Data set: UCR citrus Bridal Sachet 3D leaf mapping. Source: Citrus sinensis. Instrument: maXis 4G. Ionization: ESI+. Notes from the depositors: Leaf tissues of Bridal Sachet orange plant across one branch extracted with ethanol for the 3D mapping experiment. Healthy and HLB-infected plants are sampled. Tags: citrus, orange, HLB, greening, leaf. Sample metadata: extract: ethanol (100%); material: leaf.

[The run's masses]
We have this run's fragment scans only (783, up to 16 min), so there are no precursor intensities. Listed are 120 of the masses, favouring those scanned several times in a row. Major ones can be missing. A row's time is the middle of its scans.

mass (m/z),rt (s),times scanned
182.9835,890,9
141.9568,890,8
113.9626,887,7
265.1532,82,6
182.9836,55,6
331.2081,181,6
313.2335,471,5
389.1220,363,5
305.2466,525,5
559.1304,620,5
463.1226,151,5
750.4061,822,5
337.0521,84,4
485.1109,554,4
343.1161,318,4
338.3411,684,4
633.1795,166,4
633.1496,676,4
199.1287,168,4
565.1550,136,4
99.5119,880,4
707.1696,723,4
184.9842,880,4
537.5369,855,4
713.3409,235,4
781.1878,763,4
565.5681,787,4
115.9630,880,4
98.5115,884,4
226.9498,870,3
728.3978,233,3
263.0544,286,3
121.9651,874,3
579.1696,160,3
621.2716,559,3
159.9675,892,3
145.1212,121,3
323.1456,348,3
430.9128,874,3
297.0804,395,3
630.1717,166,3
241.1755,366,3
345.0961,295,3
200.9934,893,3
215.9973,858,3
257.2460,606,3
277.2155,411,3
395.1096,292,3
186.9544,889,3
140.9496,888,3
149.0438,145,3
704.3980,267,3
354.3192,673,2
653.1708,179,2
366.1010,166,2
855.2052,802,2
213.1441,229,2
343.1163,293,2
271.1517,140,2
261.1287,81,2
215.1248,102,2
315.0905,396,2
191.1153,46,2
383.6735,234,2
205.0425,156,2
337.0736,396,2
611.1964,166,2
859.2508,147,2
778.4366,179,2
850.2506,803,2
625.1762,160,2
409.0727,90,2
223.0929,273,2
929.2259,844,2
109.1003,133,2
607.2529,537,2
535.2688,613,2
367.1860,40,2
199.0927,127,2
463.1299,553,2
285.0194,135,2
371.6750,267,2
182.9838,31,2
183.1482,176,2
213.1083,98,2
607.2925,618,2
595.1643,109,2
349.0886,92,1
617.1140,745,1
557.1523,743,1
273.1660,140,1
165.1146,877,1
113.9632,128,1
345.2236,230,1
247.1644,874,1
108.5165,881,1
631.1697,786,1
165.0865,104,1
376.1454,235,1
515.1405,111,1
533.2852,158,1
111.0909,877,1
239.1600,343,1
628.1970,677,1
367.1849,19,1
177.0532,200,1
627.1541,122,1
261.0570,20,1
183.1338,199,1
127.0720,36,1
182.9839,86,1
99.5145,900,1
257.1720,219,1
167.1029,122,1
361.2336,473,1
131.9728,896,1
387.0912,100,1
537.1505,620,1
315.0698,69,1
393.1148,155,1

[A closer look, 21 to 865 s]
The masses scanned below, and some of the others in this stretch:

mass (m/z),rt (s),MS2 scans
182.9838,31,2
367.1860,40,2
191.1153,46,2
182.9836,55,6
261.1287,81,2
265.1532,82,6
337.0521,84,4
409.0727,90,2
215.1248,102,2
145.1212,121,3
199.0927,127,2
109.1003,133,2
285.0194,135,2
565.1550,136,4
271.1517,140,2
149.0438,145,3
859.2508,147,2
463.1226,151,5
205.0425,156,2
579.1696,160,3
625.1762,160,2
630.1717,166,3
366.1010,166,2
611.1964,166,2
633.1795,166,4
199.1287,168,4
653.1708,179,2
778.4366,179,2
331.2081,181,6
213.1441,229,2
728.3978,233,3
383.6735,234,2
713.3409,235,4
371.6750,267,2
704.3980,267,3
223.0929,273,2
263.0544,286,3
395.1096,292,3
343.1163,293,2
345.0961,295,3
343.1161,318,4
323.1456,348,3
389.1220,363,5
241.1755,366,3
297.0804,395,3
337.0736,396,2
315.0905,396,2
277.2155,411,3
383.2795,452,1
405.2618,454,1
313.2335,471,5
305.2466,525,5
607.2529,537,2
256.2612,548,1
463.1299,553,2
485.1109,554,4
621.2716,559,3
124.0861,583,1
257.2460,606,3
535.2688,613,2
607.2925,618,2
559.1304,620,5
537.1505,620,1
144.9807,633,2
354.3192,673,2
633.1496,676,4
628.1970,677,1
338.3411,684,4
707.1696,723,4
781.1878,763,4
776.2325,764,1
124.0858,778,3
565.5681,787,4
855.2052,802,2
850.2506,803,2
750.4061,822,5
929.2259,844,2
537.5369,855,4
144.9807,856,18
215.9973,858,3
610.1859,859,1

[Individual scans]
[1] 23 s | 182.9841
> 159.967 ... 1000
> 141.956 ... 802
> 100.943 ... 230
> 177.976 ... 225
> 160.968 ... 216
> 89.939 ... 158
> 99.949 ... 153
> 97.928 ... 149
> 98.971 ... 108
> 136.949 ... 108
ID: Likely inorganic or metal-containing ion. This scan alone may not settle the call. (p = 0.78)

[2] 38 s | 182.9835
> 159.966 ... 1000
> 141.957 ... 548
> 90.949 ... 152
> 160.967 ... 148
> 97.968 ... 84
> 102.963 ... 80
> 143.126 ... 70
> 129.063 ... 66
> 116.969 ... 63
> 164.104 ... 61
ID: Likely inorganic or metal-containing ion. (p = 0.80)

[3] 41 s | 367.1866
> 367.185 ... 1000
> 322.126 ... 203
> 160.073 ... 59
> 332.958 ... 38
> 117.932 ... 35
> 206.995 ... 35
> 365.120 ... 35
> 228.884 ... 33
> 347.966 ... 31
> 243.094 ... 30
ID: C18H27N2O6+; most likely C18H26N2O6 as [M+H]+. No structure assigned. This scan alone may not settle the call. (p = 0.93).
Peak assignments:
322.126 C16H20NO6+ loss of C2H7N
367.185 C18H27N2O6+ precursor
Candidates for C18H26N2O6 [M+H]+, with the chance of each:
CN(C)CCc1c[nH]c2ccc(OC3OC(CO)C(O)C(O)C3O)cc12 (0.48)
CN(C)CCc1c[nH]c2cc(OC3OC(CO)C(O)C(O)C3O)ccc12 (0.17)
none of these (0.35)

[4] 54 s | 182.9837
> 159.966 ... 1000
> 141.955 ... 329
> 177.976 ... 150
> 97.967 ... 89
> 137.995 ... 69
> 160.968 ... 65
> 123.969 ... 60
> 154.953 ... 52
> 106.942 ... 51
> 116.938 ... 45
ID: Likely inorganic or metal-containing ion. (p = 0.80)

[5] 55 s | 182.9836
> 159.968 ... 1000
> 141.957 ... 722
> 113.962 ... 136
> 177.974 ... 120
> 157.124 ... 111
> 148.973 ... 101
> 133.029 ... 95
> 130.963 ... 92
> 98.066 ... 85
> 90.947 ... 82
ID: Likely inorganic or metal-containing ion. (p = 0.80)

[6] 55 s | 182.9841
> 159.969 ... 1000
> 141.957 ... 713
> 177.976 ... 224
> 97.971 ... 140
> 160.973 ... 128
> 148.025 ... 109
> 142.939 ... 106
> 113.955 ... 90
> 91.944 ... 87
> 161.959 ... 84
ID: Likely inorganic or metal-containing ion. (p = 0.80)

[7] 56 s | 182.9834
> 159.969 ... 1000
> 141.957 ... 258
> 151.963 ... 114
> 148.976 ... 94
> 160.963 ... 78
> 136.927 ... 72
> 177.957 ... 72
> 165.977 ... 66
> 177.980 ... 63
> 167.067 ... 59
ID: Likely inorganic or metal-containing ion. This scan alone may not settle the call. (p = 0.78)

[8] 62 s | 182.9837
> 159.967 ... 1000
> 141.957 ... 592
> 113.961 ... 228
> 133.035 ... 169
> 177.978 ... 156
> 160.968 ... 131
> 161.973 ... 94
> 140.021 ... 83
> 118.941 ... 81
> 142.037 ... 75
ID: Likely inorganic or metal-containing ion. (p = 0.80)

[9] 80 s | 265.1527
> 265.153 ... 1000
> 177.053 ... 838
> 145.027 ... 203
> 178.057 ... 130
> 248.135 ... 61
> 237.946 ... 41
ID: [M+H]+ of C14H20N2O3; a weak lead is Feruloylputrescine, COc1cc(C=CC(=O)NCCCCN)ccc1O or something close to it. This scan alone may not settle the call. (p = 0.54).
Peak assignments:
145.027 C9H5O2+
177.053 C10H9O3+ loss of C4H12N2
265.153 C14H21N2O3+ precursor
Candidates for C14H20N2O3 [M+H]+, with the chance of each:
Feruloylputrescine, COc1cc(C=CC(=O)NCCCCN)ccc1O (0.34)
COc1ccc(C=CC(=O)NCCCCN)cc1O (0.05)
none of these (0.61)

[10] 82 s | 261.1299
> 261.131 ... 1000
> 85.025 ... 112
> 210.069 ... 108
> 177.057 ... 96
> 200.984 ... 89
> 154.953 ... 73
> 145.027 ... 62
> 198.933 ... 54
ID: Ion formula probably C10H22NaO6+. Another ion of the same compound would help confirm this.

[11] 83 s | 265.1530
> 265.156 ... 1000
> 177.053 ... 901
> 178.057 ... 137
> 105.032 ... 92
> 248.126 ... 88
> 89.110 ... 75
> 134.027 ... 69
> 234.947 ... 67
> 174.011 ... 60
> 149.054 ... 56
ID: [M+H]+ of C14H20N2O3; a weak lead is Feruloylputrescine, COc1cc(C=CC(=O)NCCCCN)ccc1O or something close to it. This scan alone may not settle the call. (p = 0.69).
Peak assignments:
105.032 C7H5O+ loss of C7H16N2O2
177.053 C10H9O3+ loss of C4H12N2
248.126 C14H18NO3+ loss of NH3
265.156 C14H21N2O3+ precursor
Candidates for C14H20N2O3 [M+H]+, with the chance of each:
Feruloylputrescine, COc1cc(C=CC(=O)NCCCCN)ccc1O (0.35)
COc1ccc(C=CC(=O)NCCCCN)cc1O (0.17)
none of these (0.48)

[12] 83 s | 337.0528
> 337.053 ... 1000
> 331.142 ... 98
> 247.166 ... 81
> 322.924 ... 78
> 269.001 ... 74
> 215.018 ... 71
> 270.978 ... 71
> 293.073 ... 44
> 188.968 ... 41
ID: Ion formula C13H14NaO9+; adduct and structure open. Another ion of the same compound would help confirm this.

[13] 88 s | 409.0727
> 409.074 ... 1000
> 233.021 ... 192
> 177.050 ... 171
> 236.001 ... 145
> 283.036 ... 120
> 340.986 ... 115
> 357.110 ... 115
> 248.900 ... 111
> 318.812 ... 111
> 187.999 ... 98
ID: Ion formula probably C16H18NaO11+. This scan alone may not settle the call.

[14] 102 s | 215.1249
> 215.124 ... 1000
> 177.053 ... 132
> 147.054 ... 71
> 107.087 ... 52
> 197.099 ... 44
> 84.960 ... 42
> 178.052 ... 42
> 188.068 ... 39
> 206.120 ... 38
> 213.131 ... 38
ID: Ion formula C9H20NaO4+; adduct and structure open. Another ion of the same compound would help confirm this.

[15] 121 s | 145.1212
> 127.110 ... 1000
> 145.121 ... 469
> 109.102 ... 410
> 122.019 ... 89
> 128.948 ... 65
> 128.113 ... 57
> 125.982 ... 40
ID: C8H17O2+; most likely C8H16O2 as [M+H]+. No structure assigned. This scan alone may not settle the call. (p = 0.87).
Peak assignments:
109.102 C8H13+ loss of 2 H2O
127.110 C8H15O+ loss of H2O
145.121 C8H17O2+ precursor

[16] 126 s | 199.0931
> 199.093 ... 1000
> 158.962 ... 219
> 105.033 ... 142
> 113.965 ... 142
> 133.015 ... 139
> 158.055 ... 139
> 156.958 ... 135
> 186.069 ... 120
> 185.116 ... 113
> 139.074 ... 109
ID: Ion formula C8H16NaO4+; adduct and structure open. Another ion of the same compound would help confirm this.

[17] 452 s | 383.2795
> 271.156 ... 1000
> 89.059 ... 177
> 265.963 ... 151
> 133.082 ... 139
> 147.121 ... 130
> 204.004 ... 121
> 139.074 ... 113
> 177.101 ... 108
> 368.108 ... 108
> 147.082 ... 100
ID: Ion formula C22H39O5+; adduct and structure open. This scan alone may not settle the call.

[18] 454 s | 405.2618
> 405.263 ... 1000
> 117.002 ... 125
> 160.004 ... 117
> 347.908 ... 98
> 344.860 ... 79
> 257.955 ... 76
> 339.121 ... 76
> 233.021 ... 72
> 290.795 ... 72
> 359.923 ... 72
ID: Ion formula probably C22H38NaO5+. Another ion of the same compound would help confirm this.

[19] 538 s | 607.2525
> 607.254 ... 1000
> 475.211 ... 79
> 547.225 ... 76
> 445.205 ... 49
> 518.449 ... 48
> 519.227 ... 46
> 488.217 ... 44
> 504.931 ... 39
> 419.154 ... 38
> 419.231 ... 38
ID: Ion formula probably C35H35N4O6+. This scan alone may not settle the call. (p = 0.79).
Peak assignments:
475.211 C30H27N4O2+ loss of C5H8O4
519.227 C33H31N2O4+ loss of C2H4N2O2
547.225 C34H31N2O5+ loss of CH4N2O
607.254 C35H35N4O6+ precursor

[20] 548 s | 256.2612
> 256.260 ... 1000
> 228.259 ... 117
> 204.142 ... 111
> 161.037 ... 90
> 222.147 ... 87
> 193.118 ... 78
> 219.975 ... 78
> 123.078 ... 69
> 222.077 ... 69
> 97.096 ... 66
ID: Ion formula probably C16H34NO+. This scan alone may not settle the call.

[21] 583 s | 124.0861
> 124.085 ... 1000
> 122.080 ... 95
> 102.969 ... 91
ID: Ion formula C6H10N3+; adduct and structure open. This scan alone may not settle the call.

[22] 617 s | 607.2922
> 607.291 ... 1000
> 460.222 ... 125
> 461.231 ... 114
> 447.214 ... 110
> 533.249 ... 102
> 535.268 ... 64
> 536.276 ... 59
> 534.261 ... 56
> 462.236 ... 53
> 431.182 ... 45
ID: C36H39N4O5+; most likely C36H38N4O5 as [M+H]+. No structure assigned. (p = 0.76). Likely class: Tetrapyrroles and derivatives. This scan alone may not settle the call.
Peak assignments:
461.231 C30H29N4O+ loss of C6H10O4
533.249 C33H33N4O3+ loss of C3H6O2
534.261 C35H36NO4+ loss of CH3N3O
535.268 C33H35N4O3+ loss of C3H4O2
536.276 C35H38NO4+ loss of CHN3O
607.291 C36H39N4O5+ precursor

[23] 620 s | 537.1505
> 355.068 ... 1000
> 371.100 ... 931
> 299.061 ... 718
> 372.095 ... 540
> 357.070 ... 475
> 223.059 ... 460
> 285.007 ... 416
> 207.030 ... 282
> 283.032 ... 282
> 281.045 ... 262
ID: Likely siloxane background ion. (p = 0.71)

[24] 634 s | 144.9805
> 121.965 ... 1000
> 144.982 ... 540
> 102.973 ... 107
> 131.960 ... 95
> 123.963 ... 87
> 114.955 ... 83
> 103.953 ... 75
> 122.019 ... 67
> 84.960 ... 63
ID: Likely inorganic or metal-containing ion. (p = 0.80)

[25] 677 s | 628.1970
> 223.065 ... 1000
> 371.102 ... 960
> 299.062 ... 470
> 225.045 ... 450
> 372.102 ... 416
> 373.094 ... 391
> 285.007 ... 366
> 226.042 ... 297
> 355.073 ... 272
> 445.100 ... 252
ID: Likely siloxane background ion. (p = 0.95)

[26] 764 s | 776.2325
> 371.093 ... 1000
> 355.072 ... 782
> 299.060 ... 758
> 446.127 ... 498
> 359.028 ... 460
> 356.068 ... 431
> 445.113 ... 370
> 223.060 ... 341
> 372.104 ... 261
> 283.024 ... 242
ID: Likely siloxane background ion. This scan alone may not settle the call. (p = 0.93)

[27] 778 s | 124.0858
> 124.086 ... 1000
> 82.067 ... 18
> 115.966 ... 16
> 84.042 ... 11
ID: Ion formula C6H10N3+; adduct and structure open. This scan alone may not settle the call.

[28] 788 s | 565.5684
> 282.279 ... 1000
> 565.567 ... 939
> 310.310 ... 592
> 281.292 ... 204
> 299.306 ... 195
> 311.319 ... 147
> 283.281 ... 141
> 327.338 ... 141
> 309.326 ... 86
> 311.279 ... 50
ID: [M+H]+ of C36H72N2O2; probably N-[2-(hexadecanoylamino)ethyl]octadecanamide, CCCCCCCCCCCCCCCCCC(=O)NCCNC(=O)CCCCCCCCCCCCCCC or a near isomer. (p = 0.72).
Peak assignments:
281.292 C18H37N2+
282.279 C18H36NO+
299.306 C18H39N2O+
309.326 C20H41N2+
310.310 C20H40NO+
327.338 C20H43N2O+
565.567 C36H73N2O2+ precursor

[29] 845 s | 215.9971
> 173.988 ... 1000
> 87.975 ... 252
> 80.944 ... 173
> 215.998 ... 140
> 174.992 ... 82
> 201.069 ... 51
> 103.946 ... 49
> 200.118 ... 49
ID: Likely inorganic or metal-containing ion. This scan alone may not settle the call. (p = 0.74)

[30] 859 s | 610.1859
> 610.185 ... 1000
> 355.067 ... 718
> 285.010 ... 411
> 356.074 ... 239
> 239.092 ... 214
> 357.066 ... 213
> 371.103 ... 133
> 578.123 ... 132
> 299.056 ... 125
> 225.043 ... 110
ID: Likely siloxane background ion. This scan alone may not settle the call. (p = 0.93)

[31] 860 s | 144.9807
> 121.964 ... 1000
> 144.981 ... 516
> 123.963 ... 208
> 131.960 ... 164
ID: Likely inorganic or metal-containing ion. (p = 0.80)

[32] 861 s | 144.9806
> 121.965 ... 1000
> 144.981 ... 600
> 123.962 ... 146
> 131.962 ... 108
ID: Likely inorganic or metal-containing ion. This scan alone may not settle the call. (p = 0.77)

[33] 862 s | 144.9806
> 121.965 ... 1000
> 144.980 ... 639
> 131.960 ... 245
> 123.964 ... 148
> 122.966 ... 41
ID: Likely inorganic or metal-containing ion. This scan alone may not settle the call. (p = 0.77)

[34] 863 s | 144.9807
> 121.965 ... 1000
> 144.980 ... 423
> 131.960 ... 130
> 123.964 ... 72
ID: Likely inorganic or metal-containing ion. This scan alone may not settle the call. (p = 0.76)

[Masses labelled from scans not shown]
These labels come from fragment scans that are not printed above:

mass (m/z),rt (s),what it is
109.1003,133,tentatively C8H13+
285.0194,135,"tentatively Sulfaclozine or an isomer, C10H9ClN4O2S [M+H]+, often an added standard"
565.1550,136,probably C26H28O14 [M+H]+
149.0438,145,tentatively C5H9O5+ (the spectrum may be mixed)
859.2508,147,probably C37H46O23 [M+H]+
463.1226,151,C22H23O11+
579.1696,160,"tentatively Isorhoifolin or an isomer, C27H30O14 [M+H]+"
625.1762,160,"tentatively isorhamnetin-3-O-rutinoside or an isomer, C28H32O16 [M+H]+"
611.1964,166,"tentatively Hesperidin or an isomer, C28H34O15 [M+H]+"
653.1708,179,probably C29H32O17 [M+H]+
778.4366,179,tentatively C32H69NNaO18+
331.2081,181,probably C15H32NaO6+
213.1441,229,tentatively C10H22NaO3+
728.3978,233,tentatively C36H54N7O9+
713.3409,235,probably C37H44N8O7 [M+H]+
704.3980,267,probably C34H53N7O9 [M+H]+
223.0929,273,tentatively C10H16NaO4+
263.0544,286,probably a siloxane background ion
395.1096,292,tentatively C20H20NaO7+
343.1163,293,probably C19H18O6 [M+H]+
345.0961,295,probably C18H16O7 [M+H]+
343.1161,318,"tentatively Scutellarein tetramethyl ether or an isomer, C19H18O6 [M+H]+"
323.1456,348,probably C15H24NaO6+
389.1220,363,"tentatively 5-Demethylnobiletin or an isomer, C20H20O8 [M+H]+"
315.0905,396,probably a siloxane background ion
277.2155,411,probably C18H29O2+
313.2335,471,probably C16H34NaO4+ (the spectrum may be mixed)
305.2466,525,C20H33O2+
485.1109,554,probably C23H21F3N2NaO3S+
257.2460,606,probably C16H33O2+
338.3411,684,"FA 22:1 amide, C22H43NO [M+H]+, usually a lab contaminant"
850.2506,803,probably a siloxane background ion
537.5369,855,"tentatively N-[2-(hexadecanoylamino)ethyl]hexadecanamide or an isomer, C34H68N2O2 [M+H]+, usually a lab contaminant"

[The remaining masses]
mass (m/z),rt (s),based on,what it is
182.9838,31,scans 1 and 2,probably an inorganic or metal-containing ion
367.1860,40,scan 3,probably C18H26N2O6 [M+H]+
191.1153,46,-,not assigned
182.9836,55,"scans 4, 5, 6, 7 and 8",probably an inorganic or metal-containing ion
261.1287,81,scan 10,tentatively C10H22NaO6+
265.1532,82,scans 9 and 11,"tentatively Feruloylputrescine or an isomer, C14H20N2O3 [M+H]+"
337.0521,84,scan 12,probably C13H14NaO9+
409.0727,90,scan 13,tentatively C16H18NaO11+
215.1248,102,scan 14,probably C9H20NaO4+
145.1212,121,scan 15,probably C8H16O2 [M+H]+
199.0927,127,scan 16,probably C8H16NaO4+
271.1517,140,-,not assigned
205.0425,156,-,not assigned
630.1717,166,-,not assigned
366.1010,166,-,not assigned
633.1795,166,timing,probably [M+Na]+ of the molecule that gives 611.1964 (tentatively Hesperidin or an isomer)
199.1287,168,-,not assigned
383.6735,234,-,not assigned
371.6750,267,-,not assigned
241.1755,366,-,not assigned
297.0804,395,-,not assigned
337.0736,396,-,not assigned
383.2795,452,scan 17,probably C22H39O5+
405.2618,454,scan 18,tentatively C22H38NaO5+
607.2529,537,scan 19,tentatively C35H35N4O6+
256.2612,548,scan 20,tentatively C16H34NO+
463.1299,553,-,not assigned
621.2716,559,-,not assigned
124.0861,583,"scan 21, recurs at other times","probably C6H10N3+ (perhaps background, or a peak's tail)"
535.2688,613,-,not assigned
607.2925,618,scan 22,probably C36H38N4O5 [M+H]+
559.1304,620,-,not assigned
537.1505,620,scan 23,probably a siloxane background ion
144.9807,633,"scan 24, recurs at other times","probably an inorganic or metal-containing ion (perhaps background, or a peak's tail)"
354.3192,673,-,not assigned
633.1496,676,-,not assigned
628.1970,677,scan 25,probably a siloxane background ion
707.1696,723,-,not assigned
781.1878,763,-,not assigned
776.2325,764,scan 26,probably a siloxane background ion
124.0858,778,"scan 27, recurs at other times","probably C6H10N3+ (perhaps background, or a peak's tail)"
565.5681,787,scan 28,"likely N-[2-(hexadecanoylamino)ethyl]octadecanamide or an isomer, C36H72N2O2 [M+H]+, usually a lab contaminant"
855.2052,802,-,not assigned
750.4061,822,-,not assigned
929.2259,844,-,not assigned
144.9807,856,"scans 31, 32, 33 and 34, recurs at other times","probably an inorganic or metal-containing ion (perhaps background, or a peak's tail)"
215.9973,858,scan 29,probably an inorganic or metal-containing ion
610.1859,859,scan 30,probably a siloxane background ion

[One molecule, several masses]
- At 166 s, 2 masses probably come from one molecule, tentatively Hesperidin or an isomer (C28H34O15): 611.1964 [M+H]+ and 633.1795 [M+Na]+.